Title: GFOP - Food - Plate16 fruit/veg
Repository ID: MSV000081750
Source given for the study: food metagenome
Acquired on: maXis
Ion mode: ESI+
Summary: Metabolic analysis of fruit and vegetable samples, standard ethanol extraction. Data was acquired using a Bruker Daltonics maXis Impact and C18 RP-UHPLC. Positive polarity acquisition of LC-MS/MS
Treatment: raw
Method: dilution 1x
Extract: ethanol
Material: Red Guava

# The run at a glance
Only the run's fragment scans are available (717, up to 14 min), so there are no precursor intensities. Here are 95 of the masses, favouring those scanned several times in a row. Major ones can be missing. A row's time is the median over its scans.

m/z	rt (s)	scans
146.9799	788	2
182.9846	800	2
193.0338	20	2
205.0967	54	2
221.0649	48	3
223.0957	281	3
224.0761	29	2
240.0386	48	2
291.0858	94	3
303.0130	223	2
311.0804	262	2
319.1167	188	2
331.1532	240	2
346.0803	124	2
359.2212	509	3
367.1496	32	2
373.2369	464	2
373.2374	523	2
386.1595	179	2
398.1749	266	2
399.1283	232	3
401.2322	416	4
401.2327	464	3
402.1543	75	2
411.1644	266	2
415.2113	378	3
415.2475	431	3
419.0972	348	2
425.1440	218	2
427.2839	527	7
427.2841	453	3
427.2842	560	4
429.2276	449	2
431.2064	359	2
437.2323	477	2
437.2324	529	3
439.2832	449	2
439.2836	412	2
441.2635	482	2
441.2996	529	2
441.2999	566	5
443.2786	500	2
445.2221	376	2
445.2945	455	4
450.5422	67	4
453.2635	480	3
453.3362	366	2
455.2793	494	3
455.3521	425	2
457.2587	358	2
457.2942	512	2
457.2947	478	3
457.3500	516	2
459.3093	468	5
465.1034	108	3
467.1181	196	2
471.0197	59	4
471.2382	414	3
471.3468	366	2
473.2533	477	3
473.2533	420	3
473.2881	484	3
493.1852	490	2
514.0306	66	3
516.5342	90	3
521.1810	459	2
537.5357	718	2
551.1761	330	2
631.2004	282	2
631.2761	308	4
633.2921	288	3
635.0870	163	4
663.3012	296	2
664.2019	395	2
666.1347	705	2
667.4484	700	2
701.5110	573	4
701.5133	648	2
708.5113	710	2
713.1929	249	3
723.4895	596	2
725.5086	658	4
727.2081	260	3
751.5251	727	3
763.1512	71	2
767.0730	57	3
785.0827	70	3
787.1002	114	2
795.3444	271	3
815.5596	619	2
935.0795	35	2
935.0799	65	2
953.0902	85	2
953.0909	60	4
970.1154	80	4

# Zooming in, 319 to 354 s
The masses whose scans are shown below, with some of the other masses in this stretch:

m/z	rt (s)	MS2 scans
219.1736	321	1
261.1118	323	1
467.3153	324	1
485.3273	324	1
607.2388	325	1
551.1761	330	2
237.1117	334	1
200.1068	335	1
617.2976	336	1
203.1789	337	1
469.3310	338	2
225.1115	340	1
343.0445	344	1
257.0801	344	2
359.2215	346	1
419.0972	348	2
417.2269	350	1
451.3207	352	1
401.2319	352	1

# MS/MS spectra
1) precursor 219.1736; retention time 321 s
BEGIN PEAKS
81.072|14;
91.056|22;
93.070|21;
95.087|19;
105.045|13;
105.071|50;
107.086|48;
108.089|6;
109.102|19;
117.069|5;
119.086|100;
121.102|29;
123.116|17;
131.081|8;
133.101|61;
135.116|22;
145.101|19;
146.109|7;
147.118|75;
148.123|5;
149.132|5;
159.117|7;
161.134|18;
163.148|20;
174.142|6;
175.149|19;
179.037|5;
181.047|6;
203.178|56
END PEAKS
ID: The ion is C15H23O+. (p = 1.00). Likely class: Prenol lipids.
Peak formulas, by exact mass: m/z 163.148 C12H19+ (C3H4O lost); m/z 159.117 C12H15+ (C3H8O lost); m/z 149.132 C11H17+ (C4H6O lost); m/z 145.101 C11H13+ (C4H10O lost); m/z 135.116 C10H15+ (C5H8O lost); m/z 133.101 C10H13+ (C5H10O lost); m/z 123.116 C9H15+ (C6H8O lost); m/z 121.102 C9H13+ (C6H10O lost); m/z 119.086 C9H11+ (C6H12O lost); m/z 117.069 C9H9+ (C6H14O lost); m/z 109.102 C8H13+ (C7H10O lost); m/z 105.071 C8H9+ (C7H14O lost); m/z 93.070 C7H9+ (C8H14O lost)

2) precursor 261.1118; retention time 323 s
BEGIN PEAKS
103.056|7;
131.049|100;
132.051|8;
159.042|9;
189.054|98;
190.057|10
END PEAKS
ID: Ion C15H17O4+, likely [M+H]+ of C15H16O4; structure open. (p = 0.74).
Chance of each structure: Meranzin, COc1ccc2ccc(=O)oc2c1CC(O)C(C)(C)O as [M+H-H2O]+ (13%); Isomeranzin, COc1ccc2ccc(=O)oc2c1CC(=O)C(C)C as [M+H]+ (9%); Meranzin, COc1ccc2ccc(=O)oc2c1CC1OC1(C)C as [M+H]+ (8%); none of these (70%)
Peak formulas, by exact mass: m/z 189.054 C11H9O3+ (C4H8O lost); m/z 131.049 C9H7O+ (C6H10O3 lost)

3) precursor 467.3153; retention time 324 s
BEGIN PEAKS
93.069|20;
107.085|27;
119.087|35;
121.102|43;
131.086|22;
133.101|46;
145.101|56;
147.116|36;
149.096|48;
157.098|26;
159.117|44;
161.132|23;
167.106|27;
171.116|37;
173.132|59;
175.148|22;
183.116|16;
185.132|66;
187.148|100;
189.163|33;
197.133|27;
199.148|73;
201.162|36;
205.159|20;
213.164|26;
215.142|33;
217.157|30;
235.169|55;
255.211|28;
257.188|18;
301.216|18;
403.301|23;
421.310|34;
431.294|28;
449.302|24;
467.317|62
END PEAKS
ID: The ion is C30H43O4+. (p = 0.98).
Chance of each structure for C30H44O5 [M+H-H2O]+: Fupenzic acid, CC1CCC2(C(=O)O)CCC3(C)C(=CCC4C5(C)C=C(O)C(=O)C(C)(C)C5CCC43C)C2C1(C)O (11%); none of these (89%)
Peak formulas, by exact mass: m/z 467.317 C30H43O4+ (precursor); m/z 449.302 C30H41O3+ (H2O lost); m/z 431.294 C30H39O2+ (2 H2O lost); m/z 421.310 C29H41O2+ (CH2O2 lost); m/z 301.216 C20H29O2+ (C10H14O2 lost); m/z 255.211 C19H27+; m/z 235.169 C15H23O2+; m/z 215.142 C15H19O+; m/z 213.164 C16H21+; m/z 205.159 C14H21O+; m/z 199.148 C15H19+; m/z 197.133 C15H17+; m/z 189.163 C14H21+; m/z 187.148 C14H19+; m/z 185.132 C14H17+; m/z 183.116 C14H15+; m/z 175.148 C13H19+; m/z 173.132 C13H17+; m/z 171.116 C13H15+; m/z 167.106 C10H15O2+; m/z 161.132 C12H17+; m/z 159.117 C12H15+; m/z 149.096 C10H13O+; m/z 147.116 C11H15+; m/z 145.101 C11H13+; m/z 133.101 C10H13+; m/z 131.086 C10H11+; m/z 121.102 C9H13+; m/z 107.085 C8H11+; m/z 93.069 C7H9+

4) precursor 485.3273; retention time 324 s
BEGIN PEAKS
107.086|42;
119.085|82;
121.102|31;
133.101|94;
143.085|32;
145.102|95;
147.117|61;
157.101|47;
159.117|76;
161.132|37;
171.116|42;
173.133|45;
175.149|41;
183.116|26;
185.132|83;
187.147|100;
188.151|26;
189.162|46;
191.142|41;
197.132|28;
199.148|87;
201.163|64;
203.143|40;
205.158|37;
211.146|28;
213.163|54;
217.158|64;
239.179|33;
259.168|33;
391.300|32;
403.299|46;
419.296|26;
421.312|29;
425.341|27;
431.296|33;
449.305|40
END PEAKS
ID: Level 3: related to the [M+H]+ ion of Dumortierigenin, CC1(C)CC(O)C23CC(OC2=O)C2(C)C(=CCC4C5(C)CCC(O)C(C)(C)C5CCC42C)C3C1, with +O -H2 (+13.9793 Da). (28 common, 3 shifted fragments) Ion C30H45O5+, neutral C30H44O5. The link is tentative.
Peak formulas, by exact mass: m/z 449.305 C30H41O3+ (2 H2O lost); m/z 239.179 C18H23+; m/z 217.158 C15H21O+; m/z 213.163 C16H21+; m/z 203.143 C14H19O+; m/z 201.163 C15H21+; m/z 199.148 C15H19+; m/z 197.132 C15H17+; m/z 191.142 C13H19O+; m/z 187.147 C14H19+; m/z 185.132 C14H17+; m/z 183.116 C14H15+; m/z 175.149 C13H19+; m/z 173.133 C13H17+; m/z 171.116 C13H15+; m/z 161.132 C12H17+; m/z 159.117 C12H15+; m/z 157.101 C12H13+; m/z 147.117 C11H15+; m/z 145.102 C11H13+; m/z 143.085 C11H11+; m/z 133.101 C10H13+; m/z 119.085 C9H11+; m/z 107.086 C8H11+

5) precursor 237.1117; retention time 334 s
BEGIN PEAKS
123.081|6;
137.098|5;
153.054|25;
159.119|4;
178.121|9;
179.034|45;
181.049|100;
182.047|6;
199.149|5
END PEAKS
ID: Ion formula probably C13H17O4+. The call may need more than this one scan. (p = 0.81).
Chance of each structure for C13H16O4 [M+H]+: CC(C)=CCc1c(O)c(C)c(O)c(C=O)c1O (in silico) (14%); 2,4-dihydroxy-6-methoxy-3-(3-methylbut-2-enyl)benzaldehyde, COc1cc(O)c(CC=C(C)C)c(O)c1C=O (3%); none of these (83%)
Peak formulas, by exact mass: m/z 181.049 C9H9O4+ (C4H8 lost); m/z 179.034 C9H7O4+ (C4H10 lost); m/z 153.054 C8H9O3+ (C5H8O lost); m/z 123.081 C8H11O+ (C5H6O3 lost)

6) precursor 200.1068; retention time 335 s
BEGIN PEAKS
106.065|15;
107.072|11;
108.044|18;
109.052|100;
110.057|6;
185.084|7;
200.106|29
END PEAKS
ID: Tentatively 3-(4-methylanilino)phenol, Cc1ccc(Nc2cccc(O)c2)cc1 or a related isomer (C13H13NO, [M+H]+). (p = 0.50).
Peak formulas, by exact mass: m/z 200.106 C13H14NO+ (precursor); m/z 109.052 C6H7NO+•; m/z 108.044 C6H6NO+ (C7H8 lost); m/z 107.072 C7H9N+•; m/z 106.065 C7H8N+ (C6H6O lost)

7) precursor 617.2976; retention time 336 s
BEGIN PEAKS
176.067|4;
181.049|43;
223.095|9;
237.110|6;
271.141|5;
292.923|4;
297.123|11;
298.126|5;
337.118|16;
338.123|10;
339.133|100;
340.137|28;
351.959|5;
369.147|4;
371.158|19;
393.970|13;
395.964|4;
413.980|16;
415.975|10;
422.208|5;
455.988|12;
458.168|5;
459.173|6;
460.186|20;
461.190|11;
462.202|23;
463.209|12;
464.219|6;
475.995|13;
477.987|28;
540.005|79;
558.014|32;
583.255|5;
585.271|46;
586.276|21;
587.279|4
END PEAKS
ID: Ion formula probably C34H41N4O7+. (p = 0.53).
Peak formulas, by exact mass: m/z 585.271 C33H37N4O6+ (CH4O lost); m/z 583.255 C33H35N4O6+; m/z 462.202 C26H28N3O5+ (C8H13NO2 lost); m/z 460.186 C26H26N3O5+ (C8H15NO2 lost); m/z 458.168 C26H24N3O5+ (C8H17NO2 lost); m/z 371.158 C20H23N2O5+; m/z 369.147 C25H21O3+; m/z 339.133 C19H19N2O4+; m/z 338.123 C16H20NO7+; m/z 337.118 C19H17N2O4+; m/z 297.123 C17H17N2O3+; m/z 271.141 C11H19N4O4+; m/z 223.095 C12H15O4+; m/z 181.049 C9H9O4+; m/z 176.067 C5H10N3O4+

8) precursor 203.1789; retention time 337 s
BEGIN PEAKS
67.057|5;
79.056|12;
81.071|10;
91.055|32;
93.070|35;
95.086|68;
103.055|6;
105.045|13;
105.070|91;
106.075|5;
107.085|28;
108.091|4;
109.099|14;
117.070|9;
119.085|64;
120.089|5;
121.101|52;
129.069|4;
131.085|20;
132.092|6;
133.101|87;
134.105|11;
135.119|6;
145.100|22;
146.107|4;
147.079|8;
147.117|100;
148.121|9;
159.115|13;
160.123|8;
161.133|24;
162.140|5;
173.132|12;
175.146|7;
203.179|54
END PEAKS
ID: The ion is C15H23+. (p = 1.00).
Peak formulas, by exact mass: m/z 203.179 C15H23+ (precursor); m/z 173.132 C13H17+ (C2H6 lost); m/z 161.133 C12H17+ (C3H6 lost); m/z 147.117 C11H15+ (C4H8 lost); m/z 133.101 C10H13+ (C5H10 lost); m/z 131.085 C10H11+ (C5H12 lost); m/z 121.101 C9H13+ (C6H10 lost); m/z 119.085 C9H11+ (C6H12 lost); m/z 117.070 C9H9+ (C6H14 lost); m/z 107.085 C8H11+ (C7H12 lost); m/z 105.070 C8H9+ (C7H14 lost); m/z 103.055 C8H7+ (C7H16 lost); m/z 95.086 C7H11+ (C8H12 lost); m/z 93.070 C7H9+ (C8H14 lost); m/z 91.055 C7H7+ (C8H16 lost)

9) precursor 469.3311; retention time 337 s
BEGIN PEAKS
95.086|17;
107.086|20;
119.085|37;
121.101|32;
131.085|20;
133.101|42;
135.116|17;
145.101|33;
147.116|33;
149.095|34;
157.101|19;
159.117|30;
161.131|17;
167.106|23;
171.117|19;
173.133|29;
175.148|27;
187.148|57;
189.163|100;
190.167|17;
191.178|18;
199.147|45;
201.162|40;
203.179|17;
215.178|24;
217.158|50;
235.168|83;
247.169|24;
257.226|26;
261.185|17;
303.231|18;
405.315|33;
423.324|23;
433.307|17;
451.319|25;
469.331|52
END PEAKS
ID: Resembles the [M+H-H2O]+ spectrum of 3-Hydroxy-11-ursen-28,13-olide (CC1CCC23CCC4(C)C5(C)CCC6C(C)(C)C(O)CCC6(C)C5C=CC4(OC2=O)C3C1C, m/z 437.3414); the precursor differs by +O2. 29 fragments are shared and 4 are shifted. That gives C30H45O4+. The formula is firmer than the structure.
Peak formulas, by exact mass: m/z 469.331 C30H45O4+ (precursor); m/z 423.324 C29H43O2+ (CH2O2 lost); m/z 261.185 C17H25O2+; m/z 247.169 C16H23O2+; m/z 235.168 C15H23O2+; m/z 215.178 C16H23+; m/z 203.179 C15H23+; m/z 201.162 C15H21+; m/z 199.147 C15H19+; m/z 189.163 C14H21+; m/z 187.148 C14H19+; m/z 175.148 C13H19+; m/z 173.133 C13H17+; m/z 171.117 C13H15+; m/z 167.106 C10H15O2+; m/z 161.131 C12H17+; m/z 159.117 C12H15+; m/z 157.101 C12H13+; m/z 147.116 C11H15+; m/z 145.101 C11H13+; m/z 135.116 C10H15+; m/z 133.101 C10H13+; m/z 131.085 C10H11+; m/z 121.101 C9H13+; m/z 119.085 C9H11+; m/z 107.086 C8H11+; m/z 95.086 C7H11+

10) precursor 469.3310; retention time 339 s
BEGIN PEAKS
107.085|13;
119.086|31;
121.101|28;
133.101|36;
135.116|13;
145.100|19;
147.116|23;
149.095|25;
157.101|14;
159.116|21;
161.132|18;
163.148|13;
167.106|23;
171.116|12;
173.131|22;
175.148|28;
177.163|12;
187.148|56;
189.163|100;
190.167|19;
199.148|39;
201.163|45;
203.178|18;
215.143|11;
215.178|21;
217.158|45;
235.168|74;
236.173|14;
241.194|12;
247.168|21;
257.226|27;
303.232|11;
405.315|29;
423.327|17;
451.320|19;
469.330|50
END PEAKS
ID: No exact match. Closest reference: 3-Hydroxy-11-ursen-28,13-olide, CC1CCC23CCC4(C)C5(C)CCC6C(C)(C)C(O)CCC6(C)C5C=CC4(OC2=O)C3C1C ([M+H-H2O]+ 437.3414), shifted by +31.9898 (+O2). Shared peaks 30, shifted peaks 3. That gives C30H45O4+. The link is tentative.
Peak formulas, by exact mass: m/z 469.330 C30H45O4+ (precursor); m/z 423.327 C29H43O2+ (CH2O2 lost); m/z 247.168 C16H23O2+; m/z 241.194 C18H25+; m/z 235.168 C15H23O2+; m/z 215.178 C16H23+; m/z 201.163 C15H21+; m/z 199.148 C15H19+; m/z 189.163 C14H21+; m/z 187.148 C14H19+; m/z 177.163 C13H21+; m/z 175.148 C13H19+; m/z 173.131 C13H17+; m/z 171.116 C13H15+; m/z 167.106 C10H15O2+; m/z 163.148 C12H19+; m/z 161.132 C12H17+; m/z 159.116 C12H15+; m/z 157.101 C12H13+; m/z 147.116 C11H15+; m/z 135.116 C10H15+; m/z 133.101 C10H13+; m/z 121.101 C9H13+; m/z 119.086 C9H11+; m/z 107.085 C8H11+

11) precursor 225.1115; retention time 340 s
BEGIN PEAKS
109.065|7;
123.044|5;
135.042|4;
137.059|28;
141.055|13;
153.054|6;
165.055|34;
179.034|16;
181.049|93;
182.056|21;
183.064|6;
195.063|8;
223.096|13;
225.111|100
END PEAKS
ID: Ion C12H17O4+, likely [M+H]+ of C12H16O4; structure open. (p = 0.98).
Peak formulas, by exact mass: m/z 225.111 C12H17O4+ (precursor); m/z 182.056 C9H10O4+•; m/z 181.049 C9H9O4+ (C3H8 lost); m/z 165.055 C9H9O3+ (C3H8O lost); m/z 153.054 C8H9O3+ (C4H8O lost); m/z 141.055 C7H9O3+ (C5H8O lost); m/z 137.059 C8H9O2+ (C4H8O2 lost); m/z 123.044 C7H7O2+ (C5H10O2 lost); m/z 109.065 C7H9O+ (C5H8O3 lost)

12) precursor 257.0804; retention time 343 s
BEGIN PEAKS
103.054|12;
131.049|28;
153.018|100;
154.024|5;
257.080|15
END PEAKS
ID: C15H12O4, seen as [M+H]+. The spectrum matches Pinocembrin, O=C1CC(c2ccccc2)Oc2cc(O)cc(O)c21 (MSI level 2).
Peak formulas, by exact mass: m/z 257.080 C15H13O4+ (precursor); m/z 153.018 C7H5O4+ (C8H8 lost); m/z 131.049 C9H7O+ (C6H6O3 lost); m/z 103.054 C8H7+ (C7H6O4 lost)

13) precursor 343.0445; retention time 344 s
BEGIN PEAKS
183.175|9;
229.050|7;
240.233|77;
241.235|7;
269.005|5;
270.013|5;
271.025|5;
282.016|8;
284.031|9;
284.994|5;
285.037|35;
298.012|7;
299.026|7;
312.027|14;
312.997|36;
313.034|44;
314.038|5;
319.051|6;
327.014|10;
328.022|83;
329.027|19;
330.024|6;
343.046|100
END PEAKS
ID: Tentatively COc1cc2c(=O)oc3c4c(cc5c(=O)oc(c1OC)c2c35)OCO4 (C17H10O8, [M+H]+). (p = 0.50).
Chance of each structure for C17H10O8 [M+H]+: COc1cc2c(=O)oc3c4c(cc5c(=O)oc(c1OC)c2c35)OCO4 (50%); none of these (50%)
Peak formulas, by exact mass: m/z 343.046 C17H11O8+ (precursor); m/z 313.034 C16H9O7+ (CH2O lost); m/z 285.037 C15H9O6+ (C2H2O2 lost); m/z 284.031 C15H8O6+•; m/z 229.050 C13H9O4+ (C4H2O4 lost)

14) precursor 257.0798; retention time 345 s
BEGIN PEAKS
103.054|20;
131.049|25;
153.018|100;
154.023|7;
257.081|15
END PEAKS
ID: C15H12O4, seen as [M+H]+. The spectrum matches Pinocembrin, O=C1CC(c2ccccc2)Oc2cc(O)cc(O)c21 (MSI level 2).
Peak formulas, by exact mass: m/z 257.081 C15H13O4+ (precursor); m/z 153.018 C7H5O4+ (C8H8 lost); m/z 131.049 C9H7O+ (C6H6O3 lost); m/z 103.054 C8H7+ (C7H6O4 lost)

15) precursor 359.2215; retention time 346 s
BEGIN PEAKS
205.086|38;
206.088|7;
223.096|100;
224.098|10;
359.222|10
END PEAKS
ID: The ion is C22H31O4+. (p = 1.00).
Peak formulas, by exact mass: m/z 359.222 C22H31O4+ (precursor); m/z 223.096 C12H15O4+ (C10H16 lost); m/z 205.086 C12H13O3+ (C10H18O lost)

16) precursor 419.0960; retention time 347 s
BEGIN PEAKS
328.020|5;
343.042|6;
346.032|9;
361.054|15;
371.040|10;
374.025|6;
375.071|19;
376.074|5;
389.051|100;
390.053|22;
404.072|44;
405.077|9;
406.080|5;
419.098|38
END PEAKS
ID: The ion is C20H19O10+. (p = 0.99).
Peak formulas, by exact mass: m/z 419.098 C20H19O10+ (precursor); m/z 404.072 C19H16O10+•; m/z 389.051 C18H13O10+ (C2H6 lost); m/z 375.071 C18H15O9+ (C2H4O lost); m/z 371.040 C18H11O9+; m/z 361.054 C17H13O9+ (C3H6O lost)

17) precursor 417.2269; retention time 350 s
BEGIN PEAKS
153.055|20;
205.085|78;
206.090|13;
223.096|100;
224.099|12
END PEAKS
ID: Ion formula probably C24H33O6+. (p = 0.82).
Peak formulas, by exact mass: m/z 223.096 C12H15O4+ (C12H18O2 lost); m/z 205.085 C12H13O3+; m/z 153.055 C8H9O3+

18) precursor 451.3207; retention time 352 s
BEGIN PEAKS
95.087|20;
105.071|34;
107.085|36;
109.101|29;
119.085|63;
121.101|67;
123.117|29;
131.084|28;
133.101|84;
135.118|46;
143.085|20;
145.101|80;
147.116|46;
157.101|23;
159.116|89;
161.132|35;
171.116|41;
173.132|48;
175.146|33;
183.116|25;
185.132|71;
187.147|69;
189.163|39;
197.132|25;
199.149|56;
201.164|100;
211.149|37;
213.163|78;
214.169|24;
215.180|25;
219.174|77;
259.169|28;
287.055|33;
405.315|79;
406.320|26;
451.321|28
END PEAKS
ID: The ion is C30H43O3+. (p = 1.00).
Peak formulas, by exact mass: m/z 451.321 C30H43O3+ (precursor); m/z 405.315 C29H41O+ (CH2O2 lost); m/z 259.169 C17H23O2+ (C13H20O lost); m/z 219.174 C15H23O+; m/z 215.180 C16H23+; m/z 213.163 C16H21+; m/z 211.149 C16H19+; m/z 201.164 C15H21+; m/z 197.132 C15H17+; m/z 189.163 C14H21+; m/z 187.147 C14H19+; m/z 185.132 C14H17+; m/z 183.116 C14H15+; m/z 173.132 C13H17+; m/z 171.116 C13H15+; m/z 161.132 C12H17+; m/z 159.116 C12H15+; m/z 157.101 C12H13+; m/z 147.116 C11H15+; m/z 145.101 C11H13+; m/z 143.085 C11H11+; m/z 135.118 C10H15+; m/z 133.101 C10H13+; m/z 123.117 C9H15+; m/z 121.101 C9H13+; m/z 119.085 C9H11+; m/z 109.101 C8H13+; m/z 107.085 C8H11+

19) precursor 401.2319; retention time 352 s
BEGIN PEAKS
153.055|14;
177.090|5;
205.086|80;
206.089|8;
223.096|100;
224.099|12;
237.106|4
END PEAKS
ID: Ion formula probably C24H33O5+. (p = 0.66).
Peak formulas, by exact mass: m/z 223.096 C12H15O4+ (C12H18O lost); m/z 205.086 C12H13O3+ (C12H20O2 lost); m/z 177.090 C11H13O2+; m/z 153.055 C8H9O3+

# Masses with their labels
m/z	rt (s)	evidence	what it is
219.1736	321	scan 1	C15H23O+
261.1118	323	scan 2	probably C15H16O4 [M+H]+
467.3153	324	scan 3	C30H43O4+
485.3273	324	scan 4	probably C30H44O5 [M+H]+
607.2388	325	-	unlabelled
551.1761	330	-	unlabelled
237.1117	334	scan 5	tentatively C13H17O4+
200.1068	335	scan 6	tentatively 3-(4-methylanilino)phenol or an isomer, C13H13NO [M+H]+
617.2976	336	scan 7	tentatively C34H41N4O7+
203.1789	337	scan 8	C15H23+
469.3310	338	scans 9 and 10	C30H45O4+
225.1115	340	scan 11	probably C12H16O4 [M+H]+
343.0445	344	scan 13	tentatively COc1cc2c(=O)oc3c4c(cc5c(=O)oc(c1OC)c2c35)OCO4, C17H10O8 [M+H]+
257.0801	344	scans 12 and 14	putatively Pinocembrin, C15H12O4 [M+H]+
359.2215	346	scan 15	C22H31O4+
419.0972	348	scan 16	C20H19O10+
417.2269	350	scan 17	tentatively C24H33O6+
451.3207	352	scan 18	C30H43O3+
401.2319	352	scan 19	tentatively C24H33O5+